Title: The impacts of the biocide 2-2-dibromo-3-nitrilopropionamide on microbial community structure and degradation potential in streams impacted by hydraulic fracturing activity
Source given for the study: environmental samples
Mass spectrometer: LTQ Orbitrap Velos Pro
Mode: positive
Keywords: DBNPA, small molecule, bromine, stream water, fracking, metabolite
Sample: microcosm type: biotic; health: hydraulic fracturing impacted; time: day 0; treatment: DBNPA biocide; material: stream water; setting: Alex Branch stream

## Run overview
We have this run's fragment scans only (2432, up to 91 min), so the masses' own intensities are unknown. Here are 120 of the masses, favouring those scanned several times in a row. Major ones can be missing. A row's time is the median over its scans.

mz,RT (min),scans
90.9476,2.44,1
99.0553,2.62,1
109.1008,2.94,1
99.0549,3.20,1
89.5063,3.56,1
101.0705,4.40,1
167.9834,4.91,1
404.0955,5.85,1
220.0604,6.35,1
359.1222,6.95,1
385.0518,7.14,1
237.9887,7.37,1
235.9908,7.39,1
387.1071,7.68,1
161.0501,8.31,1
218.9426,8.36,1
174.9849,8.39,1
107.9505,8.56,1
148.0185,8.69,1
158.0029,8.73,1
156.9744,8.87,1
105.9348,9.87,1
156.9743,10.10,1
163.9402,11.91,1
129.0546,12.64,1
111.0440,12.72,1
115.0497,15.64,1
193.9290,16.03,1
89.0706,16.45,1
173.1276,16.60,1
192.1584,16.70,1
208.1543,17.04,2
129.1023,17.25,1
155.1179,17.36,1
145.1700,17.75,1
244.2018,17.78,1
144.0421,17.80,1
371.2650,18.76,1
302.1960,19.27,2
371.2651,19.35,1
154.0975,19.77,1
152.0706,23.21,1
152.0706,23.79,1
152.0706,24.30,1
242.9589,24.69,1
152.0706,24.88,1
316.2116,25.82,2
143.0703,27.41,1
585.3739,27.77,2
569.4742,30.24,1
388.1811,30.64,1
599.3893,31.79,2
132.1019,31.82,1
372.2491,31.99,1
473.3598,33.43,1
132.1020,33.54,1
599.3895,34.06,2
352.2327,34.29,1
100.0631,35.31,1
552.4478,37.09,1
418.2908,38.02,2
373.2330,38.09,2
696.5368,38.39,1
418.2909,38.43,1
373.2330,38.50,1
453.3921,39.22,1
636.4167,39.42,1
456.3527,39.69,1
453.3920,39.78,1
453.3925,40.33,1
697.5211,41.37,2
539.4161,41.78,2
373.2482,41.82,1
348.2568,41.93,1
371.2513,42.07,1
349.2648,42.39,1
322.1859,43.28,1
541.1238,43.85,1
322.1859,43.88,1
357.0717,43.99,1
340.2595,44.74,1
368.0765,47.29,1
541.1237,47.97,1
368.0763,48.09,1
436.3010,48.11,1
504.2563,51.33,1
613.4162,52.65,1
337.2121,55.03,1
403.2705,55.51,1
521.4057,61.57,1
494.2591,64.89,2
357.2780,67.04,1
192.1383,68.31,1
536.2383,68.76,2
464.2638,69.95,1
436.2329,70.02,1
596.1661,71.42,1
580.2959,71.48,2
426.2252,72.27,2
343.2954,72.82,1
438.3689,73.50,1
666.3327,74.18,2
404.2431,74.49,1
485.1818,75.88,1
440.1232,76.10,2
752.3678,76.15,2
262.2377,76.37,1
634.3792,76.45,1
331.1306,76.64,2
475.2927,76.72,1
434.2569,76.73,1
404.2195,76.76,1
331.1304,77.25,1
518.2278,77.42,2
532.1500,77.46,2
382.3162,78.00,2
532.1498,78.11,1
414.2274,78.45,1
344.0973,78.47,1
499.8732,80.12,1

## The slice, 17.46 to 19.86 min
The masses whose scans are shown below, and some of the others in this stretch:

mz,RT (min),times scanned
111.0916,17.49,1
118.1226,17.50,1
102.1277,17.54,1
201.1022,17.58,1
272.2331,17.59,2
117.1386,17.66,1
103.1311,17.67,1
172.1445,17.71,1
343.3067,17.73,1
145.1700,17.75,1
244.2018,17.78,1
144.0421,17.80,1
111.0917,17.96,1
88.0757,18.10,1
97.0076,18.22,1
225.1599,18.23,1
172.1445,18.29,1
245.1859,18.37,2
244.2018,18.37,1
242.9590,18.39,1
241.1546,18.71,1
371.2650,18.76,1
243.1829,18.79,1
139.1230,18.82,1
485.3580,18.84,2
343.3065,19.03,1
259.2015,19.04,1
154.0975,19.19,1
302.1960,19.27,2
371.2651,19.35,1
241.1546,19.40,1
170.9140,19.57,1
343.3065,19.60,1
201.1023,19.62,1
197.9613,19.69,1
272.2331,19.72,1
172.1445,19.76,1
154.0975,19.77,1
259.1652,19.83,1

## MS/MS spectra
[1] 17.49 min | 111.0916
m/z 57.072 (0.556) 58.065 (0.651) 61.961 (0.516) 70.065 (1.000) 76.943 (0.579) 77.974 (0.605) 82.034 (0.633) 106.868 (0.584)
Ion formula C6H11N2+; adduct and structure open. Much of the strong signal is not assigned to this ion.

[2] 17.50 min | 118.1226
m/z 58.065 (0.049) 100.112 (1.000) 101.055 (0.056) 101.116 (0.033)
Ion C6H16NO+, likely [M+H]+ of C6H15NO; structure open. Confidence 0.98.
Peak formulas, by exact mass: m/z 100.112 C6H14N+ (loss of H2O); m/z 58.065 C3H8N+ (loss of C3H8O)

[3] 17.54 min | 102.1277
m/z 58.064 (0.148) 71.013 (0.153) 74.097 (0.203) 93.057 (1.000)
Ion C6H16N+, likely [M+H]+ of C6H15N; structure open. Much of the strong signal is not assigned to this ion.

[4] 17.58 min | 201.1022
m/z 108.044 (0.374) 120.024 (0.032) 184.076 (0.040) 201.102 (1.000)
[M+H]+ of C12H12N2O; a weak lead is 4,4`-Oxydianiline, Nc1ccc(Oc2ccc(N)cc2)cc1 or something close to it. Confidence 0.63. Likely class: Benzene and substituted derivatives.
Peak formulas, by exact mass: m/z 201.102 C12H13N2O+ (precursor); m/z 184.076 C12H10NO+ (loss of NH3); m/z 108.044 C6H6NO+ (loss of C6H7N)
Possible structures for C12H12N2O [M+H]+ (probability): 4,4`-Oxydianiline, Nc1ccc(Oc2ccc(N)cc2)cc1: 0.30; other: 0.70

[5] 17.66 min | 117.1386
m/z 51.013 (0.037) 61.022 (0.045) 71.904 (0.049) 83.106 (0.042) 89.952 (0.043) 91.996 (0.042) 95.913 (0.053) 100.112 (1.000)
Ion formula C6H17N2+; adduct and structure open. Confidence 1.00. Likely class: Organonitrogen compounds. Possibly formed in the source.
Peak formulas, by exact mass: m/z 100.112 C6H14N+ (loss of NH3)

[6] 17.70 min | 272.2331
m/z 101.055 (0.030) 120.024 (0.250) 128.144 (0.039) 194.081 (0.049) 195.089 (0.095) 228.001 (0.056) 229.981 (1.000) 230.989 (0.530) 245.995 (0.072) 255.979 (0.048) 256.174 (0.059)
Tentative composition C14H30N3O2+. This scan alone may not settle the call. Much of the strong signal is not assigned to this ion.

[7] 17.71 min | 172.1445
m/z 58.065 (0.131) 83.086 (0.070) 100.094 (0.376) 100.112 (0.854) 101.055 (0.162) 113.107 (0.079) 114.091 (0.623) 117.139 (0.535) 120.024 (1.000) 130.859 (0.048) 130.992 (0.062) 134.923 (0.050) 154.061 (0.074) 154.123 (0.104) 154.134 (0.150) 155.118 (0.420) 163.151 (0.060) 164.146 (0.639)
Ion C8H18N3O+, likely [M+H]+ of C8H17N3O; structure open. Confidence 0.77.
Peak formulas, by exact mass: m/z 155.118 C8H15N2O+ (loss of NH3); m/z 154.134 C8H16N3+ (loss of H2O); m/z 117.139 C6H17N2+ (loss of C2HNO); m/z 114.091 C6H12NO+ (loss of C2H6N2); m/z 113.107 C6H13N2+ (loss of C2H5NO); m/z 100.112 C6H14N+ (loss of C2H4N2O); m/z 83.086 C6H11+ (loss of C2H7N3O); m/z 58.065 C3H8N+ (loss of C5H10N2O)
Possible structures for C8H17N3O [M+H]+ (probability): CC(=N)NCCCCNC(C)=O (in silico): 0.10; other: 0.90

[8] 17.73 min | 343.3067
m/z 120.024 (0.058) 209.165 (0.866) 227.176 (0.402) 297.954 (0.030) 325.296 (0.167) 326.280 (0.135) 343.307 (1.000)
Ion formula C18H39N4O2+; adduct and structure open.

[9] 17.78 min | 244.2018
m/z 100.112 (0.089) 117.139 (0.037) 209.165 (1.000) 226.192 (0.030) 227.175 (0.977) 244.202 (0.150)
Ion C12H26N3O2+, likely [M+H]+ of C12H25N3O2; structure open. Confidence 0.85.
Peak formulas, by exact mass: m/z 244.202 C12H26N3O2+ (precursor); m/z 227.175 C12H23N2O2+ (loss of NH3); m/z 209.165 C12H21N2O+ (loss of H2O + NH3); m/z 100.112 C6H14N+ (loss of C6H12N2O2)
Possible structures for C12H25N3O2 [M+H]+ (probability): N'-(6-aminohexyl)hexanediamide, NCCCCCCNC(=O)CCCCC(N)=O: 0.14; other: 0.86

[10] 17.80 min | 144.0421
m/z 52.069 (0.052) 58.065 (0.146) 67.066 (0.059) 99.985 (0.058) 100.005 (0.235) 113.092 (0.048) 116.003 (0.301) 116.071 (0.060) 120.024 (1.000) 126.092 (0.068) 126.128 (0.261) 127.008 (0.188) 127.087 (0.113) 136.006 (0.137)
No confident formula. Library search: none.

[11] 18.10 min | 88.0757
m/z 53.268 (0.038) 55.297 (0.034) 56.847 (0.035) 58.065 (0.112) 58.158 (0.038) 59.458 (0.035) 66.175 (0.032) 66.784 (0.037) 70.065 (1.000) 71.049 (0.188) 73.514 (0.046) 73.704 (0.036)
Ion formula C4H10NO+; adduct and structure open. Confidence 0.91.
Peak formulas, by exact mass: m/z 71.049 C4H7O+ (loss of NH3); m/z 70.065 C4H8N+ (loss of H2O); m/z 58.065 C3H8N+ (loss of CH2O)
Possible structures for C4H9NO [M+H]+ (probability): 3-methylazetidin-2-ol, CC1CNC1O: 0.05; 3-aminobut-3-en-2-ol, C=C(N)C(C)O: 0.05; 2-(1-Aziridinyl)ethanol, OCCN1CC1: 0.05; 2-aminobut-3-en-2-ol, C=CC(C)(N)O: 0.04; other: 0.81

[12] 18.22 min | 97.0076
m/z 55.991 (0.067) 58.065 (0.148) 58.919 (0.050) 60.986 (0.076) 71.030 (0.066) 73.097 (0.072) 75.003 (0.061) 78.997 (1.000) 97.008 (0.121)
Mass differences fit H2O to 78.997. No confident formula. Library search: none.

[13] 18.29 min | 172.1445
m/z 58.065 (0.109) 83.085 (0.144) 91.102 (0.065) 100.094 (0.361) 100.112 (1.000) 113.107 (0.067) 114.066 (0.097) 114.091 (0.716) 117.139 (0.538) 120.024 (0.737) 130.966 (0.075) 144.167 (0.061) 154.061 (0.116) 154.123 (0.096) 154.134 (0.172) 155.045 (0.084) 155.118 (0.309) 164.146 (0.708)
Ion C8H18N3O+, likely [M+H]+ of C8H17N3O; structure open. Confidence 0.77.
Peak formulas, by exact mass: m/z 155.118 C8H15N2O+ (loss of NH3); m/z 154.134 C8H16N3+ (loss of H2O); m/z 117.139 C6H17N2+ (loss of C2HNO); m/z 114.091 C6H12NO+ (loss of C2H6N2); m/z 114.066 C4H8N3O+ (loss of C4H10); m/z 113.107 C6H13N2+ (loss of C2H5NO); m/z 100.112 C6H14N+ (loss of C2H4N2O); m/z 83.085 C6H11+ (loss of C2H7N3O); m/z 58.065 C3H8N+ (loss of C5H10N2O)
Possible structures for C8H17N3O [M+H]+ (probability): CC(=N)NCCCCNC(C)=O (in silico): 0.10; other: 0.90

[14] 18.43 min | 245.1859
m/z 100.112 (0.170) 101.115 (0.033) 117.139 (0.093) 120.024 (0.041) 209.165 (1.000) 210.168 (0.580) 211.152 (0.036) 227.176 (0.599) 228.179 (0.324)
Tentative composition C12H25N2O3+. Confidence 0.64.
Peak formulas, by exact mass: m/z 227.176 C12H23N2O2+ (loss of H2O); m/z 209.165 C12H21N2O+ (loss of 2 H2O); m/z 117.139 C6H17N2+ (loss of C6H8O3); m/z 100.112 C6H14N+ (loss of C6H11NO3)
Possible structures for C12H24N2O3 [M+H]+ (probability): 6-(6-aminohexylamino)-6-oxohexanoic acid, NCCCCCCNC(=O)CCCCC(=O)O (in silico): 0.16; other: 0.84

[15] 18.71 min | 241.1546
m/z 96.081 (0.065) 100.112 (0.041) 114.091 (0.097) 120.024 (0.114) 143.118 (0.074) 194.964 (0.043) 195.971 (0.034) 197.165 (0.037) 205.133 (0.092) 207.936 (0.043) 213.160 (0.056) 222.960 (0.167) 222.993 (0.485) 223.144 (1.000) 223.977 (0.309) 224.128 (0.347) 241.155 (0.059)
Ion C12H21N2O3+, likely [M+H]+ of C12H20N2O3; structure open. Confidence 0.86.
Peak formulas, by exact mass: m/z 241.155 C12H21N2O3+ (precursor); m/z 224.128 C12H18NO3+ (loss of NH3); m/z 223.144 C12H19N2O2+ (loss of H2O); m/z 213.160 C11H21N2O2+ (loss of CO); m/z 205.133 C12H17N2O+ (loss of 2 H2O); m/z 143.118 C7H15N2O+ (loss of C5H6O2); m/z 114.091 C6H12NO+ (loss of C6H9NO2); m/z 100.112 C6H14N+ (loss of C6H7NO3); m/z 96.081 C6H10N+ (loss of C6H11NO3)

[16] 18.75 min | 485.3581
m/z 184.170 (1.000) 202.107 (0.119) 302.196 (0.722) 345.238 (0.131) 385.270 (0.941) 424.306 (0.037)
Candidate ion formulas, none certain: C26H49N2O6+ 0.40. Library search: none.

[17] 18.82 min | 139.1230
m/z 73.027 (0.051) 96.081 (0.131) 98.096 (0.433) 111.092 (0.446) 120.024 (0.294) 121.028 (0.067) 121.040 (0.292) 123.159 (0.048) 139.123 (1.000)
Ion formula C8H15N2+; adduct and structure open. Confidence 0.99.
Peak formulas, by exact mass: m/z 139.123 C8H15N2+ (precursor); m/z 111.092 C6H11N2+ (loss of C2H4); m/z 98.096 C6H12N+ (loss of C2H3N); m/z 96.081 C6H10N+ (loss of C2H5N)

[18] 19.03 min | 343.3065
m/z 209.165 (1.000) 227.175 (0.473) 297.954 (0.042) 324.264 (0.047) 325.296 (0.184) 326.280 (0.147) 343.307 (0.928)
Ion formula C18H39N4O2+; adduct and structure open.

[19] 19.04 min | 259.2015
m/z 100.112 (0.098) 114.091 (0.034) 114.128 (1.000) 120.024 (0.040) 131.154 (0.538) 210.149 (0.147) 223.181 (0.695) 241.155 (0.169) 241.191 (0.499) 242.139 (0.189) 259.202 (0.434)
Ion C13H27N2O3+, likely [M+H]+ of C13H26N2O3; structure open. Confidence 0.81.
Peak formulas, by exact mass: m/z 259.202 C13H27N2O3+ (precursor); m/z 241.191 C13H25N2O2+ (loss of H2O); m/z 223.181 C13H23N2O+ (loss of 2 H2O); m/z 210.149 C12H20NO2+; m/z 131.154 C7H19N2+ (loss of C6H8O3); m/z 114.128 C7H16N+ (loss of C6H11NO3); m/z 100.112 C6H14N+ (loss of C7H13NO3)

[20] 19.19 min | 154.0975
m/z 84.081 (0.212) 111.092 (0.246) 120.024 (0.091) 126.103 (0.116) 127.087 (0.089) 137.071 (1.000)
Ion formula C7H12N3O+; adduct and structure open. Confidence 1.00.
Peak formulas, by exact mass: m/z 137.071 C7H9N2O+ (loss of NH3); m/z 127.087 C6H11N2O+ (loss of HCN); m/z 126.103 C6H12N3+ (loss of CO); m/z 111.092 C6H11N2+ (loss of HNCO); m/z 84.081 C5H10N+ (loss of C2H2N2O)

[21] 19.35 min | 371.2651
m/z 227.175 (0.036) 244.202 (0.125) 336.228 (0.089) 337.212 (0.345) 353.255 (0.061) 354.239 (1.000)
[M+H]+ of C18H34N4O4; a weak lead is N'-[6-[(6-amino-6-oxohexanoyl)amino]hexyl]hexanediamide, NC(=O)CCCCC(=O)NCCCCCCNC(=O)CCCCC(N)=O or something close to it. Confidence 0.50.
Peak formulas, by exact mass: m/z 354.239 C18H32N3O4+ (loss of NH3); m/z 353.255 C18H33N4O3+ (loss of H2O); m/z 336.228 C18H30N3O3+ (loss of H2O + NH3); m/z 244.202 C12H26N3O2+ (loss of C6H9NO2)
Possible structures for C18H34N4O4 [M+H]+ (probability): N'-[6-[(6-amino-6-oxohexanoyl)amino]hexyl]hexanediamide, NC(=O)CCCCC(=O)NCCCCCCNC(=O)CCCCC(N)=O: 0.23; other: 0.77

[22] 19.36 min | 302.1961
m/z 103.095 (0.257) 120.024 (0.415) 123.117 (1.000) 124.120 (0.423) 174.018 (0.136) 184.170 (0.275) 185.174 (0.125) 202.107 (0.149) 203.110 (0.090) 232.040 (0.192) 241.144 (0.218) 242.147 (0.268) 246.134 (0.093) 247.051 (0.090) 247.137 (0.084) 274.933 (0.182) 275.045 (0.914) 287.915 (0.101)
Ion C15H28NO5+, likely [M+H]+ of C15H27NO5; structure open. Much of the strong signal is not assigned to this ion.

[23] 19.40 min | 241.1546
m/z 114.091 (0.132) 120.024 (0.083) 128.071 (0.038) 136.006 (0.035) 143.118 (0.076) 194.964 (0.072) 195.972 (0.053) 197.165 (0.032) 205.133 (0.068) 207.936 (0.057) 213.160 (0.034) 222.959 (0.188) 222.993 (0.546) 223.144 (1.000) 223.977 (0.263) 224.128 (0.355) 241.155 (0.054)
Ion C12H21N2O3+, likely [M+H]+ of C12H20N2O3; structure open. Confidence 0.87.
Peak formulas, by exact mass: m/z 241.155 C12H21N2O3+ (precursor); m/z 224.128 C12H18NO3+ (loss of NH3); m/z 223.144 C12H19N2O2+ (loss of H2O); m/z 205.133 C12H17N2O+ (loss of 2 H2O); m/z 143.118 C7H15N2O+ (loss of C5H6O2); m/z 114.091 C6H12NO+ (loss of C6H9NO2)

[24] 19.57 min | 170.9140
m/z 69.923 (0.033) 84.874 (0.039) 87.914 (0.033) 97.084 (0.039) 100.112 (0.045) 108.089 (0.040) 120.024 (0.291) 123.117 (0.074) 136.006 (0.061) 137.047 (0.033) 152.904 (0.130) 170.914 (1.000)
Tentative composition C2H3Cl3NaO+.

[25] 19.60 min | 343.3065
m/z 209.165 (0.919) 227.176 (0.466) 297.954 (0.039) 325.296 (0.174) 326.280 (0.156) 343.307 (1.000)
Ion formula C18H39N4O2+; adduct and structure open.

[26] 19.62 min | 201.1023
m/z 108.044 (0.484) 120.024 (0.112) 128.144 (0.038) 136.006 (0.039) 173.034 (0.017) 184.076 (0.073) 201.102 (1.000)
[M+H]+ of C12H12N2O; probably 4,4`-Oxydianiline, Nc1ccc(Oc2ccc(N)cc2)cc1 or a near isomer. Confidence 0.86. Likely class: Benzene and substituted derivatives.
Peak formulas, by exact mass: m/z 201.102 C12H13N2O+ (precursor); m/z 184.076 C12H10NO+ (loss of NH3); m/z 108.044 C6H6NO+ (loss of C6H7N)
Possible structures for C12H12N2O [M+H]+ (probability): 4,4`-Oxydianiline, Nc1ccc(Oc2ccc(N)cc2)cc1: 0.46; other: 0.54

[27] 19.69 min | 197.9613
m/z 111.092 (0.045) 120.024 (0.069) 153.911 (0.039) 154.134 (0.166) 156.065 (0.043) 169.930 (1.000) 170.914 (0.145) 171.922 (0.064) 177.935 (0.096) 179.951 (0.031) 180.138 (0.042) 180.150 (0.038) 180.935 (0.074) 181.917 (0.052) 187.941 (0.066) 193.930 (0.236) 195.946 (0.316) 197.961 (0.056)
Reads as inorganic or metal-containing ion. Confidence 0.80.

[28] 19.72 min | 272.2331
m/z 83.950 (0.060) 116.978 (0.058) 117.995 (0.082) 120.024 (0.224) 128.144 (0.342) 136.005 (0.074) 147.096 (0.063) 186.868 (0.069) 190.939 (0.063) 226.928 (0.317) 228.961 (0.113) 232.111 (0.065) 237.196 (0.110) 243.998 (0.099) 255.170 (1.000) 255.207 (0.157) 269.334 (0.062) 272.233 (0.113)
Mass differences fit NH3 to 255.207, H2O + NH3 to 237.196. Fragments with one fitting formula: 128.144 C8H18N+. No confident formula. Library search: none.

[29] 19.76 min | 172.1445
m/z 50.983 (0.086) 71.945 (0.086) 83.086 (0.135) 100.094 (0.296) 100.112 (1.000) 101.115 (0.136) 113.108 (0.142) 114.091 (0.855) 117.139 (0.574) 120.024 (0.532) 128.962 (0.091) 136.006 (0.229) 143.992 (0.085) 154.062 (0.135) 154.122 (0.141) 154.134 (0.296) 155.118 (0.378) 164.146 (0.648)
Ion C8H18N3O+, likely [M+H]+ of C8H17N3O; structure open. Confidence 0.78.
Peak formulas, by exact mass: m/z 155.118 C8H15N2O+ (loss of NH3); m/z 154.134 C8H16N3+ (loss of H2O); m/z 117.139 C6H17N2+ (loss of C2HNO); m/z 114.091 C6H12NO+ (loss of C2H6N2); m/z 113.108 C6H13N2+ (loss of C2H5NO); m/z 100.112 C6H14N+ (loss of C2H4N2O); m/z 83.086 C6H11+ (loss of C2H7N3O)
Possible structures for C8H17N3O [M+H]+ (probability): CC(=N)NCCCCNC(C)=O (in silico): 0.10; other: 0.90

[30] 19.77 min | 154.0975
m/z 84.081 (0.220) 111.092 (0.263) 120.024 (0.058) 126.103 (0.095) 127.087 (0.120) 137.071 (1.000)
Ion formula C7H12N3O+; adduct and structure open. Confidence 1.00.
Peak formulas, by exact mass: m/z 137.071 C7H9N2O+ (loss of NH3); m/z 127.087 C6H11N2O+ (loss of HCN); m/z 126.103 C6H12N3+ (loss of CO); m/z 111.092 C6H11N2+ (loss of HNCO); m/z 84.081 C5H10N+ (loss of C2H2N2O)

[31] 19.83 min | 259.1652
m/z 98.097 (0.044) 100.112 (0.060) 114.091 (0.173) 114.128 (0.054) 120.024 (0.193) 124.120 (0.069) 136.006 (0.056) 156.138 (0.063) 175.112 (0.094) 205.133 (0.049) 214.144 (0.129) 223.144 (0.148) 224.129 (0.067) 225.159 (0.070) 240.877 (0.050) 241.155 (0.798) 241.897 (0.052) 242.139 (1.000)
Ion C12H23N2O4+, likely [M+H]+ of C12H22N2O4; structure open. Confidence 0.88.
Peak formulas, by exact mass: m/z 242.139 C12H20NO4+ (loss of NH3); m/z 241.155 C12H21N2O3+ (loss of H2O); m/z 224.129 C12H18NO3+ (loss of H2O + NH3); m/z 223.144 C12H19N2O2+ (loss of 2 H2O); m/z 214.144 C11H20NO3+ (loss of CH3NO); m/z 205.133 C12H17N2O+ (loss of 3 H2O); m/z 156.138 C9H18NO+ (loss of C3H5NO3); m/z 114.128 C7H16N+ (loss of C5H7NO4); m/z 114.091 C6H12NO+ (loss of C6H11NO3); m/z 100.112 C6H14N+ (loss of C6H9NO4); m/z 98.097 C6H12N+ (loss of C6H11NO4)

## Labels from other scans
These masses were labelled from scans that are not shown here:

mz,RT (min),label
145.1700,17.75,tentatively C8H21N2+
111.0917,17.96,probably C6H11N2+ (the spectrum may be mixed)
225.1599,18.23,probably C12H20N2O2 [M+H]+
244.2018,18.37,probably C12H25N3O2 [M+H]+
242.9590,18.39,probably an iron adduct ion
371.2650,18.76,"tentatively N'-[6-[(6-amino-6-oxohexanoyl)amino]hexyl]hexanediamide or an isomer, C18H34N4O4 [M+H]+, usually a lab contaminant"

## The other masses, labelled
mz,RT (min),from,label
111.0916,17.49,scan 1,probably C6H11N2+ (the spectrum may be mixed)
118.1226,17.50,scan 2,probably C6H15NO [M+H]+
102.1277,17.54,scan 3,probably C6H15N [M+H]+ (the spectrum may be mixed)
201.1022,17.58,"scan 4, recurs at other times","tentatively 4,4`-Oxydianiline or an isomer, C12H12N2O [M+H]+, usually a lab contaminant (perhaps background, or a peak's tail)"
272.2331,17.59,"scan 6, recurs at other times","tentatively C14H30N3O2+ (the spectrum may be mixed) (perhaps background, or a peak's tail)"
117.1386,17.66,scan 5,C6H17N2+
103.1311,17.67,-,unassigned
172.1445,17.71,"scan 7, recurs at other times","probably C8H17N3O [M+H]+ (perhaps background, or a peak's tail)"
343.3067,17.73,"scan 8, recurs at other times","probably C18H39N4O2+ (perhaps background, or a peak's tail)"
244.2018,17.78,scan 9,probably C12H25N3O2 [M+H]+
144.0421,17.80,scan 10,unassigned
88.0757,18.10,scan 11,C4H10NO+
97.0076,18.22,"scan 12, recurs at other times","unassigned (perhaps background, or a peak's tail)"
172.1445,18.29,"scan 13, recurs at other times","probably C8H17N3O [M+H]+ (perhaps background, or a peak's tail)"
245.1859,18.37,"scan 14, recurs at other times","tentatively C12H25N2O3+ (perhaps background, or a peak's tail)"
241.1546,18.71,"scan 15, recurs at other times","probably C12H20N2O3 [M+H]+ (perhaps background, or a peak's tail)"
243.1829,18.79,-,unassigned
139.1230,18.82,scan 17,C8H15N2+
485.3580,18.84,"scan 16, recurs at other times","unassigned (perhaps background, or a peak's tail)"
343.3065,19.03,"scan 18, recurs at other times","probably C18H39N4O2+ (perhaps background, or a peak's tail)"
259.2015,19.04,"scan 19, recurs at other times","probably C13H26N2O3 [M+H]+ (perhaps background, or a peak's tail)"
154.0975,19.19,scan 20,C7H12N3O+
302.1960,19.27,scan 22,probably C15H27NO5 [M+H]+ (the spectrum may be mixed)
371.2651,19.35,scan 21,"tentatively N'-[6-[(6-amino-6-oxohexanoyl)amino]hexyl]hexanediamide or an isomer, C18H34N4O4 [M+H]+, usually a lab contaminant"
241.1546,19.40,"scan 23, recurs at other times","probably C12H20N2O3 [M+H]+ (perhaps background, or a peak's tail)"
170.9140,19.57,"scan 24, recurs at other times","tentatively C2H3Cl3NaO+ (perhaps background, or a peak's tail)"
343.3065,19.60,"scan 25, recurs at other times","probably C18H39N4O2+ (perhaps background, or a peak's tail)"
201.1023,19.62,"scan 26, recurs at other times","likely 4,4`-Oxydianiline or an isomer, C12H12N2O [M+H]+, usually a lab contaminant (perhaps background, or a peak's tail)"
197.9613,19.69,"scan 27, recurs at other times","probably an inorganic or metal-containing ion (perhaps background, or a peak's tail)"
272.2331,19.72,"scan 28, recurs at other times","unassigned (perhaps background, or a peak's tail)"
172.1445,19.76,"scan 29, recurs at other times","probably C8H17N3O [M+H]+ (perhaps background, or a peak's tail)"
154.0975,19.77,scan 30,C7H12N3O+
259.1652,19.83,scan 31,probably C12H22N2O4 [M+H]+